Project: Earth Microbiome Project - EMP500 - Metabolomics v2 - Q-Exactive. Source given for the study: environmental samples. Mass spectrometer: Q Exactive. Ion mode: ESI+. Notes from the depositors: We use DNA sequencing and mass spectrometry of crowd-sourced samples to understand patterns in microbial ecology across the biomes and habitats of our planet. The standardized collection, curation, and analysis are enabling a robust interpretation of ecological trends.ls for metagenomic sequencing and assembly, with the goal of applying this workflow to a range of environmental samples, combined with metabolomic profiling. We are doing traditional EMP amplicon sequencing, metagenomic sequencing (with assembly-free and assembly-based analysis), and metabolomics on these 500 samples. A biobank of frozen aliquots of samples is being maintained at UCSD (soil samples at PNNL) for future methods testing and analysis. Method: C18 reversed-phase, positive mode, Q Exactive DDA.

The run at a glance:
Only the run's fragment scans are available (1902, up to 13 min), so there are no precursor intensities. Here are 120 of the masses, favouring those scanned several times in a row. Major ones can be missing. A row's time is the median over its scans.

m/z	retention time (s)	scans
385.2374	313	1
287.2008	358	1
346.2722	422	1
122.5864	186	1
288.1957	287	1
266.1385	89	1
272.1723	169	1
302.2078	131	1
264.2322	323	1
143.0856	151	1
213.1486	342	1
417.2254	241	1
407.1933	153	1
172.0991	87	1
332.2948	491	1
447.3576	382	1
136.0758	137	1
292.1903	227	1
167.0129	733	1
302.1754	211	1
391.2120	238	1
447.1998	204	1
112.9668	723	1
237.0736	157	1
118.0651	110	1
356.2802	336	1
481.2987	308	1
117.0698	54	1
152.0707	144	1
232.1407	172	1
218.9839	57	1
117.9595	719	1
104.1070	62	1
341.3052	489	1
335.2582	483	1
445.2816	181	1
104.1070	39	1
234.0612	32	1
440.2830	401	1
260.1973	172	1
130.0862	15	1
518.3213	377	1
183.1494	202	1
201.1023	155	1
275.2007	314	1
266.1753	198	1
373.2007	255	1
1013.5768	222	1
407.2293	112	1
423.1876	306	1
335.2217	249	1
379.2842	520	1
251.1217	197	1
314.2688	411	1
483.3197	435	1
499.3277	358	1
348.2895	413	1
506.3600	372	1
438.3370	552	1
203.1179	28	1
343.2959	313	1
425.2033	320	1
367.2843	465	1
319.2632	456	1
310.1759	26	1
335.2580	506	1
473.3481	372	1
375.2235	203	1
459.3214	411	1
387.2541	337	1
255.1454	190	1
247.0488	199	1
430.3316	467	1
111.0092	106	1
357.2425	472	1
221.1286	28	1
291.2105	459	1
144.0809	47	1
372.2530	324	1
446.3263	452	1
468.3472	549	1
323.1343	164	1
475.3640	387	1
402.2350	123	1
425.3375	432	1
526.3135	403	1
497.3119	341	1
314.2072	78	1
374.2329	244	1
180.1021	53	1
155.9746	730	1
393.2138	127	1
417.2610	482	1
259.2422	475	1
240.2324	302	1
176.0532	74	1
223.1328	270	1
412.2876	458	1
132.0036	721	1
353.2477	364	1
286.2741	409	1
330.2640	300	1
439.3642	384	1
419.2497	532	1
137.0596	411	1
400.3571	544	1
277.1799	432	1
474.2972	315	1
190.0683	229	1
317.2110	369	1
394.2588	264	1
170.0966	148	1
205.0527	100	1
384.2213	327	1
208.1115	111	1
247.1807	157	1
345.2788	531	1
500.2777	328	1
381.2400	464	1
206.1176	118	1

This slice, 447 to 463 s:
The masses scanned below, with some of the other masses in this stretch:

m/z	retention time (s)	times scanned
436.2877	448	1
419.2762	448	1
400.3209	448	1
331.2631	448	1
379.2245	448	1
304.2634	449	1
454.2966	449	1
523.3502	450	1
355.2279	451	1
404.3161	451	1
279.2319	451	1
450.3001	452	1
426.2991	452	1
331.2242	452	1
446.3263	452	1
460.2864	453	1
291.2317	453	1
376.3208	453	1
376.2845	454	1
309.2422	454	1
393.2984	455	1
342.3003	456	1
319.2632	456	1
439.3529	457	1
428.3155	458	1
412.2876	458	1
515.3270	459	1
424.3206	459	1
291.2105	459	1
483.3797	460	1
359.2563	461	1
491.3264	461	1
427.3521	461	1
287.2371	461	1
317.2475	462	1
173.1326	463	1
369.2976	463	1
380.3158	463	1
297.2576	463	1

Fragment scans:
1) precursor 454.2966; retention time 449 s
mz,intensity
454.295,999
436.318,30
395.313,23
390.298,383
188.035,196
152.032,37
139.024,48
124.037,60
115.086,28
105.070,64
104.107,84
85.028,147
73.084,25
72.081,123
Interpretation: Likely formula C23H45NO4S ([M+Na]+, ion C23H45NNaO4S+). Estimated probability 0.87. Class: Carboxylic acids and derivatives. Another ion of the same compound would help confirm this.
Peak formulas, by exact mass:
- 72.081 C4H10N+
- 85.028 C4H5O2+
- 104.107 C5H14NO+
- 105.070 C8H9+
- 124.037 C4H7NNaO2+
- 152.032 C5H7NNaO3+
- 188.035 C5H11NNaO3S+
- 390.298 C22H41NNaO3+ loss of CH4OS
- 395.313 C22H44NaO4+ loss of CHNS
- 454.295 C23H45NNaO4S+ precursor

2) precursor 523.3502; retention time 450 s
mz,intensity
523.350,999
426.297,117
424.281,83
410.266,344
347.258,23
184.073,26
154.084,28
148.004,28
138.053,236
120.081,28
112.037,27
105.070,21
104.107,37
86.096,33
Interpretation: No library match. Formula: undetermined. Low-mass fragments fit 120.081 C8H10N+, 105.070 C8H9+, 104.107 C5H14NO+, 86.096 C5H12N+.

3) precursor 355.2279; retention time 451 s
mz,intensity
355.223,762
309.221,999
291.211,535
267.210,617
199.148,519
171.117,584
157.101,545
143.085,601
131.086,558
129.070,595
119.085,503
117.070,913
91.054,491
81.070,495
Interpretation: Best ion formula, uncertain: C23H31O3+. This scan alone may not settle the call. Estimated probability 0.67.
Peak formulas, by exact mass:
- 81.070 C6H9+
- 91.054 C7H7+
- 117.070 C9H9+
- 119.085 C9H11+
- 129.070 C10H9+
- 131.086 C10H11+
- 143.085 C11H11+
- 157.101 C12H13+
- 171.117 C13H15+
- 199.148 C15H19+
- 267.210 C20H27+ loss of C3H4O3
- 291.211 C22H27+ loss of CH2O2 + H2O
- 309.221 C22H29O+ loss of CH2O2
- 355.223 C23H31O3+ precursor

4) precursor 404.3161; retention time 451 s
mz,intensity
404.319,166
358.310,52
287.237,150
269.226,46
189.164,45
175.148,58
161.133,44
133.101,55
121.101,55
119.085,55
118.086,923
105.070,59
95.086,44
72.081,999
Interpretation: Likely formula C25H41NO3 ([M+H]+, ion C25H42NO3+). Estimated probability 0.93. Class: Carboxylic acids and derivatives.
Peak formulas, by exact mass:
- 72.081 C4H10N+
- 95.086 C7H11+
- 105.070 C8H9+
- 118.086 C5H12NO2+
- 119.085 C9H11+
- 121.101 C9H13+
- 133.101 C10H13+
- 161.133 C12H17+
- 175.148 C13H19+
- 189.164 C14H21+
- 269.226 C20H29+
- 287.237 C20H31O+
- 358.310 C24H40NO+ loss of CH2O2
- 404.319 C25H42NO3+ precursor

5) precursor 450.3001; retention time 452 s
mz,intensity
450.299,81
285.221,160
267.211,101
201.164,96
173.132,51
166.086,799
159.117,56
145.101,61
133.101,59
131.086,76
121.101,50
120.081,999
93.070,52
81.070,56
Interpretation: C29H39NO3, seen as [M+H]+: FA 20:5 amide of phenylalanine. Class: N-acyl amide.
Peak formulas, by exact mass:
- 81.070 C6H9+
- 93.070 C7H9+
- 120.081 C8H10N+
- 131.086 C10H11+
- 133.101 C10H13+
- 145.101 C11H13+
- 159.117 C12H15+
- 166.086 C9H12NO2+
- 173.132 C13H17+
- 201.164 C15H21+
- 267.211 C20H27+
- 285.221 C20H29O+
- 450.299 C29H40NO3+ precursor

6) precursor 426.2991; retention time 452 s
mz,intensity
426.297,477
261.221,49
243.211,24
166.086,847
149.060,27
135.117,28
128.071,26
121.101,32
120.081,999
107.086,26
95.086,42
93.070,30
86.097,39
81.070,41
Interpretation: Appears at about the same time as scan 4, and the two masses fit one molecule, C25H41NO3, as [M+H]+ there and [M+Na]+ here. Going by this scan only: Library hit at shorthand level: FA 18:3 amide of phenylalanine | C27H39NO3 | [M+H]+. Double-bond position and branching are not determined. Class: N-acyl amide.
Peak formulas, by exact mass:
- 81.070 C6H9+
- 93.070 C7H9+
- 95.086 C7H11+
- 107.086 C8H11+
- 120.081 C8H10N+
- 121.101 C9H13+
- 135.117 C10H15+
- 149.060 C9H9O2+
- 166.086 C9H12NO2+
- 243.211 C18H27+
- 261.221 C18H29O+
- 426.297 C27H40NO3+ precursor

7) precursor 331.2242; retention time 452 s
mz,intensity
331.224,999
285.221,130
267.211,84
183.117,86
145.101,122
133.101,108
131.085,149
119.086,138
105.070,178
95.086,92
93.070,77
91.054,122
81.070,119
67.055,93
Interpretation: The ion is C19H32NaO3+. Another ion of the same compound would help confirm this. Estimated probability 0.92.
Peak formulas, by exact mass:
- 67.055 C5H7+
- 81.070 C6H9+
- 91.054 C7H7+
- 93.070 C7H9+
- 95.086 C7H11+
- 105.070 C8H9+
- 119.086 C9H11+
- 131.085 C10H11+
- 133.101 C10H13+
- 145.101 C11H13+
- 331.224 C19H32NaO3+ precursor

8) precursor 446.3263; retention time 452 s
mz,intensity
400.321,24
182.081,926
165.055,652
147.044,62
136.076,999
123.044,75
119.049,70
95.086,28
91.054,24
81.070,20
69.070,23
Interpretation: The ion is C27H44NO4+. Estimated probability 1.00. Class: Carboxylic acids and derivatives.
Peak formulas, by exact mass:
- 119.049 C8H7O+
- 123.044 C7H7O2+
- 136.076 C8H10NO+
- 147.044 C9H7O2+
- 165.055 C9H9O3+
- 182.081 C9H12NO3+

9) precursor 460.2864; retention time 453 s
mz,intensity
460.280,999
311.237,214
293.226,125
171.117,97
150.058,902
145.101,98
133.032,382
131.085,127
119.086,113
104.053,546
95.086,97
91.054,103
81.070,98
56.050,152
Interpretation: [M+H]+ of FA 22:6 amide of methionine, C27H41NO3S; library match, given at the level the spectrum supports. Double-bond position and branching are not determined. (N-acyl amide).
Peak formulas, by exact mass:
- 81.070 C6H9+
- 91.054 C7H7+
- 95.086 C7H11+
- 104.053 C4H10NS+
- 119.086 C9H11+
- 131.085 C10H11+
- 133.032 C5H9O2S+
- 145.101 C11H13+
- 150.058 C5H12NO2S+
- 171.117 C13H15+
- 311.237 C22H31O+

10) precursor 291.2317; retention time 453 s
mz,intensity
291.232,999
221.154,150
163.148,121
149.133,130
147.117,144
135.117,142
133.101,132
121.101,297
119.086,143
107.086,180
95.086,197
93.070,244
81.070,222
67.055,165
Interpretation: The ion is C19H31O2+. Estimated probability 1.00. Class: Fatty Acyls.
Peak formulas, by exact mass:
- 67.055 C5H7+
- 81.070 C6H9+
- 93.070 C7H9+
- 95.086 C7H11+
- 107.086 C8H11+
- 119.086 C9H11+
- 121.101 C9H13+
- 133.101 C10H13+
- 135.117 C10H15+
- 147.117 C11H15+
- 149.133 C11H17+
- 163.148 C12H19+
- 221.154 C14H21O2+ loss of C5H10
- 291.232 C19H31O2+ precursor

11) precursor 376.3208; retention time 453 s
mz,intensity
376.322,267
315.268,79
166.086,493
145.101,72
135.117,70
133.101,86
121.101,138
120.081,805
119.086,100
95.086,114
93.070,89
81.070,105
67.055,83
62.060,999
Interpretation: NAE 22:4, C24H41NO2, [M+H]+; N-acylethanolamine by its class-specific fragments.
Peak formulas, by exact mass:
- 62.060 C2H8NO+
- 67.055 C5H7+
- 81.070 C6H9+
- 93.070 C7H9+
- 95.086 C7H11+
- 119.086 C9H11+
- 120.081 C8H10N+
- 121.101 C9H13+
- 133.101 C10H13+
- 135.117 C10H15+
- 145.101 C11H13+
- 166.086 C9H12NO2+
- 315.268 C22H35O+ loss of C2H7NO
- 376.322 C24H42NO2+ precursor

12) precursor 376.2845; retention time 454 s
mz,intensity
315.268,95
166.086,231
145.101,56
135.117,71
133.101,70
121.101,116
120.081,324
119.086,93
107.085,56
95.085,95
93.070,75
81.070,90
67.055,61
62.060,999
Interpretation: Best ion formula, uncertain: C23H38NO3+. Estimated probability 0.80.
Peak formulas, by exact mass:
- 62.060 C2H8NO+
- 67.055 C5H7+
- 81.070 C6H9+
- 93.070 C7H9+
- 95.085 C7H11+
- 107.085 C8H11+
- 119.086 C9H11+
- 120.081 C8H10N+
- 121.101 C9H13+
- 133.101 C10H13+
- 135.117 C10H15+
- 145.101 C11H13+
- 166.086 C9H12NO2+
- 315.268 C22H35O+ loss of CH3NO2

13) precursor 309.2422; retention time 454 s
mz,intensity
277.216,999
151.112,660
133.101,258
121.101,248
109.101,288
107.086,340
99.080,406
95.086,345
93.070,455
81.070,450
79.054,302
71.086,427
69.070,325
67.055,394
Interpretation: Probably FA 18:3;O methyl ester, C19H32O3, as [M+H]+. Estimated probability 0.74.
Peak formulas, by exact mass:
- 67.055 C5H7+
- 69.070 C5H9+
- 71.086 C5H11+
- 79.054 C6H7+
- 81.070 C6H9+
- 93.070 C7H9+
- 95.086 C7H11+
- 99.080 C6H11O+
- 107.086 C8H11+
- 109.101 C8H13+
- 121.101 C9H13+
- 133.101 C10H13+
- 151.112 C10H15O+
- 277.216 C18H29O2+ loss of CH4O

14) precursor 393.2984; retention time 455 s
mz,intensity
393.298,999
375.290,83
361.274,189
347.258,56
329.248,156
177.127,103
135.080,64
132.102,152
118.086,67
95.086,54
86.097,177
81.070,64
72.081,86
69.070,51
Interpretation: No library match. Formula: undetermined. Low-mass fragments fit 135.080 C9H11O+, 132.102 C6H14NO2+, 118.086 C5H12NO2+, 95.086 C7H11+, 86.097 C5H12N+, 81.070 C6H9+, 72.081 C4H10N+, 69.070 C5H9+. Often a marker: 86.097 (leucine or isoleucine immonium); isomers are possible.

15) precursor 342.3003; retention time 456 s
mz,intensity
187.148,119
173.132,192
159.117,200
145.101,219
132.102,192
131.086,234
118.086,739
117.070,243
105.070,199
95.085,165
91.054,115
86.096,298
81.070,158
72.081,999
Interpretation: Likely formula C20H39NO3 ([M+H]+, ion C20H40NO3+). Estimated probability 0.99. Class: Carboxylic acids and derivatives.
Peak formulas, by exact mass:
- 72.081 C4H10N+
- 81.070 C6H9+
- 86.096 C5H12N+
- 91.054 C7H7+
- 95.085 C7H11+
- 105.070 C8H9+
- 117.070 C9H9+
- 118.086 C5H12NO2+
- 131.086 C10H11+
- 132.102 C6H14NO2+
- 145.101 C11H13+
- 159.117 C12H15+
- 173.132 C13H17+
- 187.148 C14H19+
Possible structures for C20H39NO3 [M+H]+ (probability):
- 2-(pentadecanoylamino)pentanoic acid, CCCCCCCCCCCCCCC(=O)NC(CCC)C(=O)O, p=0.09
- Leu-C14:0, CCCCCCCCCCCCCC(=O)NC(CC(C)C)C(=O)O, p=0.04
- other, p=0.87

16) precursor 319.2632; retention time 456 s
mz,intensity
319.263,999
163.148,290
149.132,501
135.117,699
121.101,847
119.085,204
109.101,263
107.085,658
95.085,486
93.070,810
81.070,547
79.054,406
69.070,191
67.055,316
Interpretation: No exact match. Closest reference: FA 18:3;O ([M+H-H2O]+ 277.2162), shifted by +42.0470 (+C3H6). Ion formula C21H35O2+. Likely change: C3H6 more (longer chain).
Peak formulas, by exact mass:
- 67.055 C5H7+
- 69.070 C5H9+
- 79.054 C6H7+
- 81.070 C6H9+
- 93.070 C7H9+
- 95.085 C7H11+
- 107.085 C8H11+
- 109.101 C8H13+
- 119.085 C9H11+
- 121.101 C9H13+
- 135.117 C10H15+
- 149.132 C11H17+
- 163.148 C12H19+
- 319.263 C21H35O2+ precursor

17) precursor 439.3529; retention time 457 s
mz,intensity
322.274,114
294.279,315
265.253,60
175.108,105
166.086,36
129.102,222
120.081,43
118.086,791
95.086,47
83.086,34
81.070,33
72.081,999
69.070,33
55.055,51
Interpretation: Likely formula C25H46N2O4 ([M+H]+, ion C25H47N2O4+). Estimated probability 0.97. Class: Carboxylic acids and derivatives.
Peak formulas, by exact mass:
- 55.055 C4H7+
- 72.081 C4H10N+
- 95.086 C7H11+
- 118.086 C5H12NO2+
- 120.081 C8H10N+
- 129.102 C6H13N2O+
- 175.108 C7H15N2O3+
- 265.253 C18H33O+
- 294.279 C19H36NO+
- 322.274 C20H36NO2+

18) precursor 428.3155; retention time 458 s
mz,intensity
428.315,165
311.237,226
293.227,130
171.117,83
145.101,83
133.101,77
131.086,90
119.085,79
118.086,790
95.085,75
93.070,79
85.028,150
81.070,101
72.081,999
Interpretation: Tentatively the lipid FA 22:6 amide of valine (C27H41NO3, [M+H]+). Estimated probability 0.55.
Peak formulas, by exact mass:
- 72.081 C4H10N+
- 81.070 C6H9+
- 85.028 C4H5O2+
- 93.070 C7H9+
- 95.085 C7H11+
- 118.086 C5H12NO2+
- 119.085 C9H11+
- 131.086 C10H11+
- 133.101 C10H13+
- 145.101 C11H13+
- 171.117 C13H15+
- 293.227 C22H29+
- 311.237 C22H31O+
- 428.315 C27H42NO3+ precursor

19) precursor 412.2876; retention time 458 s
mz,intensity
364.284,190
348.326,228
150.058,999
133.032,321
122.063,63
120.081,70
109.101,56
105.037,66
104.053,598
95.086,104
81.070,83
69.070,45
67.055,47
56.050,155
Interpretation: Lipid FA 18:2 amide of methionine (C23H41NO3S, [M+H]+), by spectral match. The chain is known only by its carbons and double bonds. (N-acyl amide).
Peak formulas, by exact mass:
- 56.050 C3H6N+
- 67.055 C5H7+
- 69.070 C5H9+
- 81.070 C6H9+
- 95.086 C7H11+
- 104.053 C4H10NS+
- 109.101 C8H13+
- 133.032 C5H9O2S+
- 150.058 C5H12NO2S+
- 364.284 C22H38NO3+ loss of CH4S

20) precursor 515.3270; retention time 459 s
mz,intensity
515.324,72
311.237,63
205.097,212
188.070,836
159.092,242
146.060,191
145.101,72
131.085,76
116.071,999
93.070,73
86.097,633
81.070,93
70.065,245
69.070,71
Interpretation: Likely formula C33H42N2O3 ([M+H]+, ion C33H43N2O3+). Estimated probability 0.74.
Peak formulas, by exact mass:
- 69.070 C5H9+
- 70.065 C4H8N+
- 81.070 C6H9+
- 86.097 C5H12N+
- 93.070 C7H9+
- 116.071 C5H10NO2+
- 131.085 C10H11+
- 145.101 C11H13+
- 146.060 C9H8NO+
- 159.092 C10H11N2+
- 188.070 C11H10NO2+
- 205.097 C11H13N2O2+
- 311.237 C22H31O+
- 515.324 C33H43N2O3+ precursor

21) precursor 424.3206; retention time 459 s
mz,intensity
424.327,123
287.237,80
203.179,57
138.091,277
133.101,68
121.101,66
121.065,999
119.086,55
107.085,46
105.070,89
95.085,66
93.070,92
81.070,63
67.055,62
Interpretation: The ion is C28H42NO2+. Estimated probability 1.00. Class: Phenols.
Peak formulas, by exact mass:
- 67.055 C5H7+
- 81.070 C6H9+
- 93.070 C7H9+
- 95.085 C7H11+
- 105.070 C8H9+
- 107.085 C8H11+
- 119.086 C9H11+
- 121.065 C8H9O+
- 121.101 C9H13+
- 133.101 C10H13+
- 138.091 C8H12NO+
- 203.179 C15H23+
- 287.237 C20H31O+

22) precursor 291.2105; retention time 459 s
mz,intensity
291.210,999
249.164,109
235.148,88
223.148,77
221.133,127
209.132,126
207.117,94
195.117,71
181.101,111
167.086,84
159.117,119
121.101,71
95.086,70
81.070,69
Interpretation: Best ion formula, uncertain: C22H27+. Estimated probability 0.78.
Peak formulas, by exact mass:
- 81.070 C6H9+
- 95.086 C7H11+
- 121.101 C9H13+
- 159.117 C12H15+
- 167.086 C13H11+
- 181.101 C14H13+
- 195.117 C15H15+ loss of C7H12
- 207.117 C16H15+ loss of C6H12
- 209.132 C16H17+ loss of C6H10
- 221.133 C17H17+ loss of C5H10
- 223.148 C17H19+ loss of C5H8
- 235.148 C18H19+ loss of C4H8
- 249.164 C19H21+ loss of C3H6
- 291.210 C22H27+ precursor

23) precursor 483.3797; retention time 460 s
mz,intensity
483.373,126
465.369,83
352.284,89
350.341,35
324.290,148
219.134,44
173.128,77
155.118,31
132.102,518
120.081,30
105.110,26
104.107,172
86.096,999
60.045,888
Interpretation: Likely formula C27H50N2O5 ([M+H]+, ion C27H51N2O5+). Estimated probability 0.99. Class: Carboxylic acids and derivatives.
Peak formulas, by exact mass:
- 60.045 C2H6NO+
- 86.096 C5H12N+
- 104.107 C5H14NO+
- 132.102 C6H14NO2+
- 173.128 C8H17N2O2+
- 219.134 C9H19N2O4+
- 324.290 C20H38NO2+
- 352.284 C21H38NO3+
- 465.369 C27H49N2O4+ loss of H2O
Possible structures for C27H50N2O5 [M+H]+ (probability):
- CCCCCCCCC=CCCCCCCCC(=O)NC(CC(C)C)C(=O)NC(CO)C(=O)O (in silico), p=0.08
- CCCCCCCCC=CCCCCCCCC(=O)NC(C(=O)NC(CO)C(=O)O)C(C)CC (in silico), p=0.04
- other, p=0.88

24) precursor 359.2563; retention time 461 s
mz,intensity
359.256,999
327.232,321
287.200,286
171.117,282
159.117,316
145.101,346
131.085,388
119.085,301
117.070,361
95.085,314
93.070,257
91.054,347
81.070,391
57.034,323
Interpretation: The ion is C23H35O3+. Estimated probability 1.00.
Peak formulas, by exact mass:
- 57.034 C3H5O+
- 81.070 C6H9+
- 91.054 C7H7+
- 93.070 C7H9+
- 95.085 C7H11+
- 117.070 C9H9+
- 119.085 C9H11+
- 131.085 C10H11+
- 145.101 C11H13+
- 159.117 C12H15+
- 171.117 C13H15+
- 287.200 C19H27O2+ loss of C4H8O
- 327.232 C22H31O2+ loss of CH4O
- 359.256 C23H35O3+ precursor

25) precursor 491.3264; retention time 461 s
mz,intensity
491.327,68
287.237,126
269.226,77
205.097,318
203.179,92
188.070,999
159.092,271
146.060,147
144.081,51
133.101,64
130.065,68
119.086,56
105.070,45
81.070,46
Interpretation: Tentatively the lipid FA 20:4 amide of tryptophan (C31H42N2O3, [M+H]+). Estimated probability 0.54.
Peak formulas, by exact mass:
- 81.070 C6H9+
- 105.070 C8H9+
- 119.086 C9H11+
- 130.065 C9H8N+
- 133.101 C10H13+
- 144.081 C10H10N+
- 146.060 C9H8NO+
- 159.092 C10H11N2+
- 188.070 C11H10NO2+
- 203.179 C15H23+
- 205.097 C11H13N2O2+
- 269.226 C20H29+
- 287.237 C20H31O+
- 491.327 C31H43N2O3+ precursor

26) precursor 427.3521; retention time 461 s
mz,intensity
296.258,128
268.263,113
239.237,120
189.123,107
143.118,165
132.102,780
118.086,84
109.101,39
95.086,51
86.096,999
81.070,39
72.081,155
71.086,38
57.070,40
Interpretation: Likely formula C24H46N2O4 ([M+H]+, ion C24H47N2O4+). Estimated probability 0.90. Class: Carboxylic acids and derivatives.
Peak formulas, by exact mass:
- 57.070 C4H9+
- 72.081 C4H10N+
- 86.096 C5H12N+
- 95.086 C7H11+
- 118.086 C5H12NO2+
- 132.102 C6H14NO2+
- 143.118 C7H15N2O+
- 189.123 C8H17N2O3+
- 239.237 C16H31O+
- 268.263 C17H34NO+
- 296.258 C18H34NO2+

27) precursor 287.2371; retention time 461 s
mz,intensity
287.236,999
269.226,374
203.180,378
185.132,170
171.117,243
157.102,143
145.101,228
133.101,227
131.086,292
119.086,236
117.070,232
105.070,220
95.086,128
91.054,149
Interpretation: The ion is C20H31O+. Estimated probability 1.00.
Peak formulas, by exact mass:
- 91.054 C7H7+
- 95.086 C7H11+
- 105.070 C8H9+
- 117.070 C9H9+
- 119.086 C9H11+
- 131.086 C10H11+
- 133.101 C10H13+
- 145.101 C11H13+
- 157.102 C12H13+
- 171.117 C13H15+
- 185.132 C14H17+
- 203.180 C15H23+ loss of C5H8O
- 269.226 C20H29+ loss of H2O
- 287.236 C20H31O+ precursor

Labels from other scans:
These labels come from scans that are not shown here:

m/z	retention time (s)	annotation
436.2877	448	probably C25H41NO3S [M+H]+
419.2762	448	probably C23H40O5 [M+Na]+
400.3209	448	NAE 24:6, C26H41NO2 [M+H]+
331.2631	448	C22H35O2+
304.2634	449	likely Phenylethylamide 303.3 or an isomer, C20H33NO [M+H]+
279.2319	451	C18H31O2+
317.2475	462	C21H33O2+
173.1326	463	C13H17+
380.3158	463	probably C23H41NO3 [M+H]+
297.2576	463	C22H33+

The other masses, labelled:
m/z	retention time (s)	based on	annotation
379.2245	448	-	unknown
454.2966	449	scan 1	probably C23H45NO4S [M+Na]+
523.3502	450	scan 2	unknown
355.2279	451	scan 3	tentatively C23H31O3+
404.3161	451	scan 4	probably C25H41NO3 [M+H]+
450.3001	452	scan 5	putatively FA 20:5 amide of phenylalanine, C29H39NO3 [M+H]+
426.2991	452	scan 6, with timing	putatively FA 18:3 amide of phenylalanine, C27H39NO3 [M+H]+, though it may just be [M+Na]+ of the molecule that gives 404.3161 (C25H41NO3)
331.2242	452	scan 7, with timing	probably [M+Na]+ of the molecule that gives 309.2422 (likely FA 18:3;O methyl ester)
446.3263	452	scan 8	C27H44NO4+
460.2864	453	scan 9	putatively FA 22:6 amide of methionine, C27H41NO3S [M+H]+
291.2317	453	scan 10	C19H31O2+
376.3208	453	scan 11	NAE 22:4, C24H41NO2 [M+H]+
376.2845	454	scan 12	tentatively C23H38NO3+
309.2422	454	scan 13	likely FA 18:3;O methyl ester, C19H32O3 [M+H]+
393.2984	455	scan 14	unknown
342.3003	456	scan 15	probably C20H39NO3 [M+H]+
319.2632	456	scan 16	C21H35O2+
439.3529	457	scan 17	probably C25H46N2O4 [M+H]+
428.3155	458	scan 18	tentatively FA 22:6 amide of valine, C27H41NO3 [M+H]+
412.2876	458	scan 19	putatively FA 18:2 amide of methionine, C23H41NO3S [M+H]+
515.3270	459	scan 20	probably C33H42N2O3 [M+H]+
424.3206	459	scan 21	C28H42NO2+
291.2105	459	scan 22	tentatively C22H27+
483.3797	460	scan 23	probably C27H50N2O5 [M+H]+
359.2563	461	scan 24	C23H35O3+
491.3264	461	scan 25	tentatively FA 20:4 amide of tryptophan, C31H42N2O3 [M+H]+
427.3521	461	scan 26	probably C24H46N2O4 [M+H]+
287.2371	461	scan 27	C20H31O+
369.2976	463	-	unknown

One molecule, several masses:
- At 454 s, 2 masses probably come from one molecule, likely FA 18:3;O methyl ester (C19H32O3): 309.2422 [M+H]+ and 331.2242 [M+Na]+.